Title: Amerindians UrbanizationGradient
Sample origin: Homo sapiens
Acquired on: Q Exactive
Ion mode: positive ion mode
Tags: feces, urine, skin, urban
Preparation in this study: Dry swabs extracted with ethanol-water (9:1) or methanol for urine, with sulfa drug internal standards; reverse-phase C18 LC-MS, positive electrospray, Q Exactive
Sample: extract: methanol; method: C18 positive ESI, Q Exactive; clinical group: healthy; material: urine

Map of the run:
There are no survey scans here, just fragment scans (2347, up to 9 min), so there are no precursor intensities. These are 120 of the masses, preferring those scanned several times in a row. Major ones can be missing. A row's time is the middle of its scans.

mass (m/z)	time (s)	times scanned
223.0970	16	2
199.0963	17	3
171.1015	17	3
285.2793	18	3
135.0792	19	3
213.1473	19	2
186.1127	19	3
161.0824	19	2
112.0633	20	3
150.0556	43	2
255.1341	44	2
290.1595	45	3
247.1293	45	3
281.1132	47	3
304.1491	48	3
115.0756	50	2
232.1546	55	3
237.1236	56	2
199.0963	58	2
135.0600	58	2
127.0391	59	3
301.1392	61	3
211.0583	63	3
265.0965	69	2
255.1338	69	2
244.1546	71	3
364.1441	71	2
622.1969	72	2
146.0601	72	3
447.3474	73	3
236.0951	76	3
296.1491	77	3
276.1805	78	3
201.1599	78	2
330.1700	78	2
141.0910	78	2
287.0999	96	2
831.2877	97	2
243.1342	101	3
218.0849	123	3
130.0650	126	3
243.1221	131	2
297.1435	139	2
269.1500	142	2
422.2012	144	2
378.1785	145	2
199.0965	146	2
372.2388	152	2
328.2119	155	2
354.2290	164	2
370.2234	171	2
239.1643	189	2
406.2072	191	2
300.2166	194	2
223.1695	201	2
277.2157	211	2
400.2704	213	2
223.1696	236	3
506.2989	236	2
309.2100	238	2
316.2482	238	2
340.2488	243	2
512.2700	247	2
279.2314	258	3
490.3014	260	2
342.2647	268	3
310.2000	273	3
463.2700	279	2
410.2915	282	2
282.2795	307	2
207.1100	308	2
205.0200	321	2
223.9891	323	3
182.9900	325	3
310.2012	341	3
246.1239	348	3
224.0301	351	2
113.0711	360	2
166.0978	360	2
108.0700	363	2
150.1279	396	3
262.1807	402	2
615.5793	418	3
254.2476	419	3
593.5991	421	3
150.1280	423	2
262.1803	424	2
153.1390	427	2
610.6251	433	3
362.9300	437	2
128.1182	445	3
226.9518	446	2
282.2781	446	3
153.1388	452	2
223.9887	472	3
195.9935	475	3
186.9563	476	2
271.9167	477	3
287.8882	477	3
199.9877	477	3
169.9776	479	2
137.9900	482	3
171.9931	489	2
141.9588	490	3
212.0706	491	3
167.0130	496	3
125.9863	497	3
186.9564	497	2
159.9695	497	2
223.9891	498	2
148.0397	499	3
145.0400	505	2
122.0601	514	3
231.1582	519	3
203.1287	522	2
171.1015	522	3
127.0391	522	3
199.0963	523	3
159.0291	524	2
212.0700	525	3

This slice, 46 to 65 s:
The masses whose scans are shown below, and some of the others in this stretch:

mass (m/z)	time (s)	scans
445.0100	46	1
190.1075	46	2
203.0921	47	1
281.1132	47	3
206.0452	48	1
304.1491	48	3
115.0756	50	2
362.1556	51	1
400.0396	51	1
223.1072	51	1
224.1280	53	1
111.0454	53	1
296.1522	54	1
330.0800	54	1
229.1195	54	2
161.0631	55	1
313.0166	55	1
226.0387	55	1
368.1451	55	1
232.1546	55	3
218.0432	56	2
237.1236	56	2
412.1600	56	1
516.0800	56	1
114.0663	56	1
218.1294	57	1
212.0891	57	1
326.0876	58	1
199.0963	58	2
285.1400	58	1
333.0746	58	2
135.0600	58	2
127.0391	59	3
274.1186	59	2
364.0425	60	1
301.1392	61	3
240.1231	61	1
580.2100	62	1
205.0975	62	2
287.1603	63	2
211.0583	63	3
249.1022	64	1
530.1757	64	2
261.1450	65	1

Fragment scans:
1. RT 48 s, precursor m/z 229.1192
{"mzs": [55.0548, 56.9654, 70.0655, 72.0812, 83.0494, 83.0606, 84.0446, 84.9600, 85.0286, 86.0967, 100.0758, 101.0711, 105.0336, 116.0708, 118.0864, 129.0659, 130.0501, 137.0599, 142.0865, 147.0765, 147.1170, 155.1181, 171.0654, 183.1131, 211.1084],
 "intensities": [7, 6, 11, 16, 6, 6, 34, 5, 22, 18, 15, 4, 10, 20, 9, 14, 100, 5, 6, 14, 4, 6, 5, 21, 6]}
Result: Ion formula probably C10H17N2O4+. A better scan would help confirm this.
Annotated peaks: m/z 211.1084 C10H15N2O3+ (H2O lost) | m/z 183.1131 C9H15N2O2+ (CH2O2 lost) | m/z 171.0654 C8H11O4+ (C2H6N2 lost) | m/z 155.1181 C8H15N2O+ (C2H2O3 lost) | m/z 147.0765 C5H11N2O3+ (C5H6O lost) | m/z 142.0865 C7H12NO2+ (C3H5NO2 lost) | m/z 137.0599 C8H9O2+ (C2H8N2O2 lost) | m/z 130.0501 C5H8NO3+ (C5H9NO lost) | m/z 129.0659 C5H9N2O2+ | m/z 118.0864 C5H12NO2+ | m/z 116.0708 C5H10NO2+ | m/z 105.0336 C7H5O+ | m/z 101.0711 C4H9N2O+ | m/z 100.0758 C5H10NO+ | m/z 86.0967 C5H12N+ | m/z 85.0286 C4H5O2+ | m/z 84.0446 C4H6NO+ | m/z 83.0606 C4H7N2+ | m/z 83.0494 C5H7O+ | m/z 72.0812 C4H10N+ | m/z 70.0655 C4H8N+ | m/z 55.0548 C4H7+

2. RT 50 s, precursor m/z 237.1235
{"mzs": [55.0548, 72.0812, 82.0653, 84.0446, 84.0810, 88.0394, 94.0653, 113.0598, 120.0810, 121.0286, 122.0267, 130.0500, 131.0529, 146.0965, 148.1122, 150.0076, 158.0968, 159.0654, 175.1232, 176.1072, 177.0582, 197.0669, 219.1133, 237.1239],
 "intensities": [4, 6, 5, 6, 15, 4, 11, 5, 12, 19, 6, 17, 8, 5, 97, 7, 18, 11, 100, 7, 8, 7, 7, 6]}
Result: Composition C12H17N2O3+; not identified further.
Annotated peaks: m/z 237.1239 C12H17N2O3+ precursor | m/z 219.1133 C12H15N2O2+ (H2O lost) | m/z 176.1072 C11H14NO+ (CH3NO2 lost) | m/z 175.1232 C11H15N2+ (CH2O3 lost) | m/z 158.0968 C11H12N+ (CH5NO3 lost) | m/z 148.1122 C10H14N+ (C2H3NO3 lost) | m/z 146.0965 C10H12N+ (C2H5NO3 lost) | m/z 130.0500 C5H8NO3+ | m/z 121.0286 C7H5O2+ | m/z 120.0810 C8H10N+ | m/z 113.0598 C6H9O2+ | m/z 94.0653 C6H8N+ | m/z 88.0394 C3H6NO2+ | m/z 84.0810 C5H10N+ | m/z 84.0446 C4H6NO+ | m/z 82.0653 C5H8N+ | m/z 72.0812 C4H10N+ | m/z 55.0548 C4H7+
Chance of each structure for C12H18N2O4 [M+H-H2O]+: 0.25 pyrraline, NC(CCCCn1c(C=O)ccc1CO)C(=O)O | 0.75 something else

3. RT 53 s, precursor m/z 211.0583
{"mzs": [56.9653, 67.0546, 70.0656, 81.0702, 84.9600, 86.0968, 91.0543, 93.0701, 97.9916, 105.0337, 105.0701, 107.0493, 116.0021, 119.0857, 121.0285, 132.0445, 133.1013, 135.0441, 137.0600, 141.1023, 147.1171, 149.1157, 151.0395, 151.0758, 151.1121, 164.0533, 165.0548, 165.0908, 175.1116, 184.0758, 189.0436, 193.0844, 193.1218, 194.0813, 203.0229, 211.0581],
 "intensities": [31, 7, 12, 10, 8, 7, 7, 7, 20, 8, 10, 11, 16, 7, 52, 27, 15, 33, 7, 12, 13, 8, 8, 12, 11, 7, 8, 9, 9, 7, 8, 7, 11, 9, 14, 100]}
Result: Fragments with one fitting formula: 91.0543 C7H7+, 81.0702 C6H9+, 67.0546 C5H7+. No formula scored well. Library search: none.

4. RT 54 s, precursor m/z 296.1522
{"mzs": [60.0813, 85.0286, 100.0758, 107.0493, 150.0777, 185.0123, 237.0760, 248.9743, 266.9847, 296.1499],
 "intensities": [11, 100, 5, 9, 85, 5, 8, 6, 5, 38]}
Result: Fragments with one fitting formula: 85.0286 C4H5O2+, 60.0813 C3H10N+. Often a marker: 85.0286 (the acylcarnitine marker); isomers are possible. No formula scored well. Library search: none.

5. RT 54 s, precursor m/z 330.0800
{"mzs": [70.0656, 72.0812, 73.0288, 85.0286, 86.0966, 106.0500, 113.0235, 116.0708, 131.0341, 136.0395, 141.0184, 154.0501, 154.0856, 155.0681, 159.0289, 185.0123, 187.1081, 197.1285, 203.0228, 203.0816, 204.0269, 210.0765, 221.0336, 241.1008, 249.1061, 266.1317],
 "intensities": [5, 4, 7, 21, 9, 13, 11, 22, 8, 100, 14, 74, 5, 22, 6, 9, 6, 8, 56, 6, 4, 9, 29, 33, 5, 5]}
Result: C13H16NO9+; most likely C13H15NO9 as [M+H]+. No structure assigned. A better scan would help confirm this.
Annotated peaks: m/z 210.0765 C10H12NO4+ | m/z 159.0289 C6H7O5+ | m/z 154.0856 C8H12NO2+ | m/z 154.0501 C7H8NO3+ | m/z 141.0184 C6H5O4+ | m/z 136.0395 C7H6NO2+ | m/z 131.0341 C5H7O4+ | m/z 116.0708 C5H10NO2+ | m/z 113.0235 C5H5O3+ | m/z 106.0500 C3H8NO3+ | m/z 86.0966 C5H12N+ | m/z 85.0286 C4H5O2+ | m/z 73.0288 C3H5O2+ | m/z 72.0812 C4H10N+ | m/z 70.0656 C4H8N+

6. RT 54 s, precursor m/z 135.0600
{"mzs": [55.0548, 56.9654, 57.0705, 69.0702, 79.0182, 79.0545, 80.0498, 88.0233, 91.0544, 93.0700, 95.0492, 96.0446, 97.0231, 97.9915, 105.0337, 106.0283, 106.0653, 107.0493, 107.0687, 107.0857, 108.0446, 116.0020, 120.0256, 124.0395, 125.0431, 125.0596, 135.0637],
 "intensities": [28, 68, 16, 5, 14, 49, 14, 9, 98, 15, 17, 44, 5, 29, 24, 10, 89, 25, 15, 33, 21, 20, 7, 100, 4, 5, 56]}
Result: Fragments with one fitting formula: 57.0705 C4H9+, 55.0548 C4H7+. No formula scored well. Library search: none.

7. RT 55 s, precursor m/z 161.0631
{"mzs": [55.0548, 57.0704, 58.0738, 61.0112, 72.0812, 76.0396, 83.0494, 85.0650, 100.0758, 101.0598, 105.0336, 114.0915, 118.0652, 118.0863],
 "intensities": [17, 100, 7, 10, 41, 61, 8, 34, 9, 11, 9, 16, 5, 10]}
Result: Ion formula probably C7H13O2S+. Another ion of the same compound would help confirm this.
Annotated peaks: m/z 101.0598 C5H9O2+ (C2H4S lost) | m/z 85.0650 C5H9O+ (C2H4OS lost) | m/z 83.0494 C5H7O+ (C2H6OS lost) | m/z 61.0112 C2H5S+ | m/z 57.0704 C4H9+ | m/z 55.0548 C4H7+

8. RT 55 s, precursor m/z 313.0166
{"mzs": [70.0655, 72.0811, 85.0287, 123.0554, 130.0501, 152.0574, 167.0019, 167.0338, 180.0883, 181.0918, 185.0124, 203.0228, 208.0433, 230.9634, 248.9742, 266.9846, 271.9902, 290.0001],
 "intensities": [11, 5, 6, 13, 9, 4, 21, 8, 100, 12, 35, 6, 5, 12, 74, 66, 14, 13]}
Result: Likely metal adduct ion.

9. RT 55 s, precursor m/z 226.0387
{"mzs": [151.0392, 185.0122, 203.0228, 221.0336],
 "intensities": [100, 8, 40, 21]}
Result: Probably not a sample metabolite as such: calcium adduct ion, CaC8H12NO4+.

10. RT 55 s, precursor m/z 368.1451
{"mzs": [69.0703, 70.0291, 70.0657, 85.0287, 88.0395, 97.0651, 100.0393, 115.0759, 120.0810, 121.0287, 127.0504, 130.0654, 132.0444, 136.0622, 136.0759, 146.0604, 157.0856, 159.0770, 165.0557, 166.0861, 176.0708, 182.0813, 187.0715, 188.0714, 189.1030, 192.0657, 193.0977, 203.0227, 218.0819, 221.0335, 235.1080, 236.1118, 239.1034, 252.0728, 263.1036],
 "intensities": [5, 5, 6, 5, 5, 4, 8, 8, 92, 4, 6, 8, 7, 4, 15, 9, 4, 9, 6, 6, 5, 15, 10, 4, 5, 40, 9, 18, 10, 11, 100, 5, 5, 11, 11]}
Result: [M+H]+ of C16H21N3O7; a weak lead is Asp-Phe-Ser, NC(CC(=O)O)C(=O)NC(Cc1ccccc1)C(=O)NC(CO)C(=O)O or something close to it.
Annotated peaks: m/z 263.1036 C13H15N2O4+ | m/z 239.1034 C11H15N2O4+ | m/z 235.1080 C12H15N2O3+ | m/z 218.0819 C12H12NO3+ | m/z 193.0977 C10H13N2O2+ | m/z 192.0657 C10H10NO3+ | m/z 189.1030 C11H13N2O+ | m/z 188.0714 C11H10NO2+ | m/z 187.0715 C7H11N2O4+ | m/z 182.0813 C9H12NO3+ | m/z 176.0708 C10H10NO2+ | m/z 166.0861 C9H12NO2+ | m/z 165.0557 C9H9O3+ | m/z 159.0770 C6H11N2O3+ | m/z 157.0856 C8H13O3+ | m/z 146.0604 C9H8NO+ | m/z 136.0759 C8H10NO+ | m/z 132.0444 C8H6NO+ | m/z 130.0654 C9H8N+ | m/z 127.0504 C5H7N2O2+ | m/z 121.0287 C7H5O2+ | m/z 120.0810 C8H10N+ | m/z 115.0759 C6H11O2+ | m/z 100.0393 C4H6NO2+ | m/z 97.0651 C6H9O+ | m/z 88.0395 C3H6NO2+ | m/z 85.0287 C4H5O2+ | m/z 70.0657 C4H8N+ | m/z 70.0291 C3H4NO+ | m/z 69.0703 C5H9+
Chance of each structure for C16H21N3O7 [M+H]+: 0.41 Asp-Phe-Ser, NC(CC(=O)O)C(=O)NC(Cc1ccccc1)C(=O)NC(CO)C(=O)O | 0.05 Phe-Asp-Ser, NC(Cc1ccccc1)C(=O)NC(CC(=O)O)C(=O)NC(CO)C(=O)O | 0.54 something else

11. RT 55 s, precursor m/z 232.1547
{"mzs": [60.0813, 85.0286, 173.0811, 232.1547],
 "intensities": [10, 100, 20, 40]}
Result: Level 3: CAR 4:0 | C11H21NO4 | [M+H]+. Branching and the place of the chain on the backbone are not determined.
Annotated peaks: m/z 232.1547 C11H22NO4+ precursor | m/z 173.0811 C8H13O4+ (C3H9N lost) | m/z 85.0286 C4H5O2+ | m/z 60.0813 C3H10N+

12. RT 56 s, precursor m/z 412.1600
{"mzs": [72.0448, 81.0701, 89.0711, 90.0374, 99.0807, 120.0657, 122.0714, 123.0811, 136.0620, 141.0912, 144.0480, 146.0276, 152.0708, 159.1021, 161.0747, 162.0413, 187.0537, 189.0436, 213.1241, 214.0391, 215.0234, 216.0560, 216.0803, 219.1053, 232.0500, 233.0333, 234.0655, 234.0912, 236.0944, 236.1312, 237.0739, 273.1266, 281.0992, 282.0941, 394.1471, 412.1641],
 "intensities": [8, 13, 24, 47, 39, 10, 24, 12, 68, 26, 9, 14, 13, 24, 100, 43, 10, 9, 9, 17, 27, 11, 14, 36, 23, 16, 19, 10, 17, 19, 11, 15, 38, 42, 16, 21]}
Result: Fragments with one fitting formula: 159.1021 C8H15O3+, 123.0811 C8H11O+, 120.0657 C4H10NO3+, 99.0807 C6H11O+, 89.0711 C3H9N2O+, 81.0701 C6H9+, 72.0448 C3H6NO+. No formula scored well. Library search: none.

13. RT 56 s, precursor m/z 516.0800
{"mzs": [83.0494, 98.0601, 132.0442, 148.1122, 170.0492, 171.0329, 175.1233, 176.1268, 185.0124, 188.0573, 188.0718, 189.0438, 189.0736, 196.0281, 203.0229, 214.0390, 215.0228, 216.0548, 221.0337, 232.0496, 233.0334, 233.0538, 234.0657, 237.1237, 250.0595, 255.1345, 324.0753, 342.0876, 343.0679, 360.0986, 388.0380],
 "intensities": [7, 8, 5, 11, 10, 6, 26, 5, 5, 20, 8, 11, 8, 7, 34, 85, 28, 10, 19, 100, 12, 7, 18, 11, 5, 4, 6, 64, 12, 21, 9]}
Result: Fragments with one fitting formula: 148.1122 C10H14N+, 83.0494 C5H7O+. No formula scored well. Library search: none.

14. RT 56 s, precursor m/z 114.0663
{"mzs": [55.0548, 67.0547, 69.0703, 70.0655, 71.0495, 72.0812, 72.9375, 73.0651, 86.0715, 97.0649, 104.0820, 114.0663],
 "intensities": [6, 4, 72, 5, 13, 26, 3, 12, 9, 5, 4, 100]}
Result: Ion formula probably C4H8N3O+. The call may need more than this one scan.

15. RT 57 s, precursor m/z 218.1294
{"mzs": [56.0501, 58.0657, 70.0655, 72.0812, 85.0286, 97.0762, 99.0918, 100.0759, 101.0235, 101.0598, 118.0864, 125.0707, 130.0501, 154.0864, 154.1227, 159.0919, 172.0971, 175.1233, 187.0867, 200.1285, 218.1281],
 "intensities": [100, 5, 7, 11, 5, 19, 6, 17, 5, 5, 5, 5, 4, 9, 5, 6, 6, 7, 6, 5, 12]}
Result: [M+H]+ of C12H15N3O, probably Noramidopyrine, CNc1c(C)n(C)n(-c2ccccc2)c1=O.
Annotated peaks: m/z 218.1281 C12H16N3O+ precursor | m/z 187.0867 C11H11N2O+ (CH5N lost) | m/z 175.1233 C11H15N2+ (HNCO lost) | m/z 159.0919 C10H11N2+ (C2H5NO lost) | m/z 125.0707 C6H9N2O+ (C6H7N lost) | m/z 100.0759 C5H10NO+ | m/z 99.0918 C5H11N2+ | m/z 97.0762 C5H9N2+ | m/z 72.0812 C4H10N+ | m/z 70.0655 C4H8N+ | m/z 58.0657 C3H8N+ | m/z 56.0501 C3H6N+
Chance of each structure for C12H15N3O [M+H]+: 0.78 Noramidopyrine, CNc1c(C)n(C)n(-c2ccccc2)c1=O | 0.22 something else

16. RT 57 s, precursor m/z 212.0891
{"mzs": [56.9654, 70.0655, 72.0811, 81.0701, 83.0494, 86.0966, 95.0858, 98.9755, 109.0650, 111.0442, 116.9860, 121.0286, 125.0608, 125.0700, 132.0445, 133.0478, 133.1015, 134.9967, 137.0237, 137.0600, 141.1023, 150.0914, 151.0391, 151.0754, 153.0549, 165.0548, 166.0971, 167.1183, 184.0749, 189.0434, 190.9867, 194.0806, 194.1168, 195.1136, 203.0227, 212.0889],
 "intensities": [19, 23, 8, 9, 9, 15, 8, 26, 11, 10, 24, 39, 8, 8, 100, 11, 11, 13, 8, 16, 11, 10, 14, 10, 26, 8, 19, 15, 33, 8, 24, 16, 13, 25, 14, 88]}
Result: Fragments with one fitting formula: 166.0971 C8H12N3O+, 86.0966 C5H12N+, 83.0494 C5H7O+, 81.0701 C6H9+, 72.0811 C4H10N+, 70.0655 C4H8N+. Often a marker: 70.0655 (proline immonium); isomers are possible. No formula scored well. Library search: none.

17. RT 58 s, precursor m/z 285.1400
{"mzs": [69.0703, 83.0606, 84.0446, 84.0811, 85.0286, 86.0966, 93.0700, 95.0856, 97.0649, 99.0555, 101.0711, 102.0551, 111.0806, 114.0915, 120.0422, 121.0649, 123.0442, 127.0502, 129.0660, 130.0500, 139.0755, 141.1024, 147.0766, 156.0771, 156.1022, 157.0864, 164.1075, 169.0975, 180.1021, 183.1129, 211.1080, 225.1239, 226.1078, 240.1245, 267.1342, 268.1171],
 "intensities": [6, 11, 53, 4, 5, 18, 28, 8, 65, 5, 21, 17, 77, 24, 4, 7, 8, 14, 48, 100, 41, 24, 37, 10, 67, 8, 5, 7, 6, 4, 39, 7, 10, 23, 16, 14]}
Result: Fragments with one fitting formula: 156.1022 C8H14NO2+, 147.0766 C5H11N2O3+, 129.0660 C5H9N2O2+, 127.0502 C5H7N2O2+, 102.0551 C4H8NO2+, 101.0711 C4H9N2O+, 95.0856 C7H11+, 93.0700 C7H9+, 86.0966 C5H12N+, 85.0286 C4H5O2+, 84.0446 C4H6NO+, 83.0606 C4H7N2+, 69.0703 C5H9+. Often a marker: 86.0966 (leucine or isoleucine immonium), 84.0446 (glutamate or glutamine fragment); isomers are possible. No formula scored well. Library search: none.

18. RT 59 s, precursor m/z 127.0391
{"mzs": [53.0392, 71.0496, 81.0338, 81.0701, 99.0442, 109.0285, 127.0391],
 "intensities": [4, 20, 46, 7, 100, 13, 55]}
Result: Composition C6H7O3+; not identified further.
Annotated peaks: m/z 127.0391 C6H7O3+ precursor | m/z 109.0285 C6H5O2+ (H2O lost) | m/z 99.0442 C5H7O2+ (CO lost) | m/z 81.0338 C5H5O+ (CH2O2 lost) | m/z 71.0496 C4H7O+ (C2O2 lost) | m/z 53.0392 C4H5+ (C2H2O3 lost)

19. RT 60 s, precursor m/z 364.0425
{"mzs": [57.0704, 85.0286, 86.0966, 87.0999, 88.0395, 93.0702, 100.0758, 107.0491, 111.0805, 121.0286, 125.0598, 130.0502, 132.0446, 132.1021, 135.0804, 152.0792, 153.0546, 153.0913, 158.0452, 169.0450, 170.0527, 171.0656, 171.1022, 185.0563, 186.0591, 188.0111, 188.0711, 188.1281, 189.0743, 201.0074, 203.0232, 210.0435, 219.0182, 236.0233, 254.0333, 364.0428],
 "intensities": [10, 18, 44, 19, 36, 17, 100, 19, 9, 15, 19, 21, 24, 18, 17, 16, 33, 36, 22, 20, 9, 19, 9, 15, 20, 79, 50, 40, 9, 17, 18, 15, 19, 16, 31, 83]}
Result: Mass differences fit C6H8O6 to 188.0111. Fragments with one fitting formula: 130.0502 C5H8NO3+, 93.0702 C7H9+, 88.0395 C3H6NO2+, 86.0966 C5H12N+, 85.0286 C4H5O2+, 57.0704 C4H9+. Often a marker: 86.0966 (leucine or isoleucine immonium); isomers are possible. No formula scored well. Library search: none.

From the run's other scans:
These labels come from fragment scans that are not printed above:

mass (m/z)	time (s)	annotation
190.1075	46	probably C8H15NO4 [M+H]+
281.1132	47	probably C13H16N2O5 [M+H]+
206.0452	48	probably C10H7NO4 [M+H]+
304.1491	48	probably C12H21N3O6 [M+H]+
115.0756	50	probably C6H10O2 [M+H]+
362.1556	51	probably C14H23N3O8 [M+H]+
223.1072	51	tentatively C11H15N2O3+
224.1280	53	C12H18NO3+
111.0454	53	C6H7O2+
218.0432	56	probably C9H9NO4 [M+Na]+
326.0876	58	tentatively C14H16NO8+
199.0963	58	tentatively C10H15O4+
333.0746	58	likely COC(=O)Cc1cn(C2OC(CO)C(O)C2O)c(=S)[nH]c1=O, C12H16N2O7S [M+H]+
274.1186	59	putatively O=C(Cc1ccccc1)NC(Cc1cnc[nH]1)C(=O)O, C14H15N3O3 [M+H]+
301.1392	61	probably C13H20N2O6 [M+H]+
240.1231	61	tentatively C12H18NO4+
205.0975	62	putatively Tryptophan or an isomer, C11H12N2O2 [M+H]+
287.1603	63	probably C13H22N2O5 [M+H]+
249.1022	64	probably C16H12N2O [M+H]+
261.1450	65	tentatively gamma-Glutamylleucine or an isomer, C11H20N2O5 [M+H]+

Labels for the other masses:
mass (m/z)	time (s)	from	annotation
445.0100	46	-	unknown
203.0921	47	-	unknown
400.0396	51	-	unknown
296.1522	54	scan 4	unknown
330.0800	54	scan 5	probably C13H15NO9 [M+H]+
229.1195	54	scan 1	tentatively C10H17N2O4+
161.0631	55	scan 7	tentatively C7H13O2S+
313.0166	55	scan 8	probably a metal adduct ion
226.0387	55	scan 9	probably a calcium adduct ion
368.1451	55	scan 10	tentatively Asp-Phe-Ser or an isomer, C16H21N3O7 [M+H]+
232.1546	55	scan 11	CAR 4:0, C11H21NO4 [M+H]+
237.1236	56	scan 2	C12H17N2O3+
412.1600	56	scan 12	unknown
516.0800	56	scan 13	unknown
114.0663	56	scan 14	tentatively C4H8N3O+
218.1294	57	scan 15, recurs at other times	likely Noramidopyrine, C12H15N3O [M+H]+ (perhaps background, or a peak's tail)
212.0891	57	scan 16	unknown
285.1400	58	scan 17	unknown
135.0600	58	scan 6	unknown
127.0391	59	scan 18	C6H7O3+
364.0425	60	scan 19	unknown
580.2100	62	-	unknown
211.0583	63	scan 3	unknown
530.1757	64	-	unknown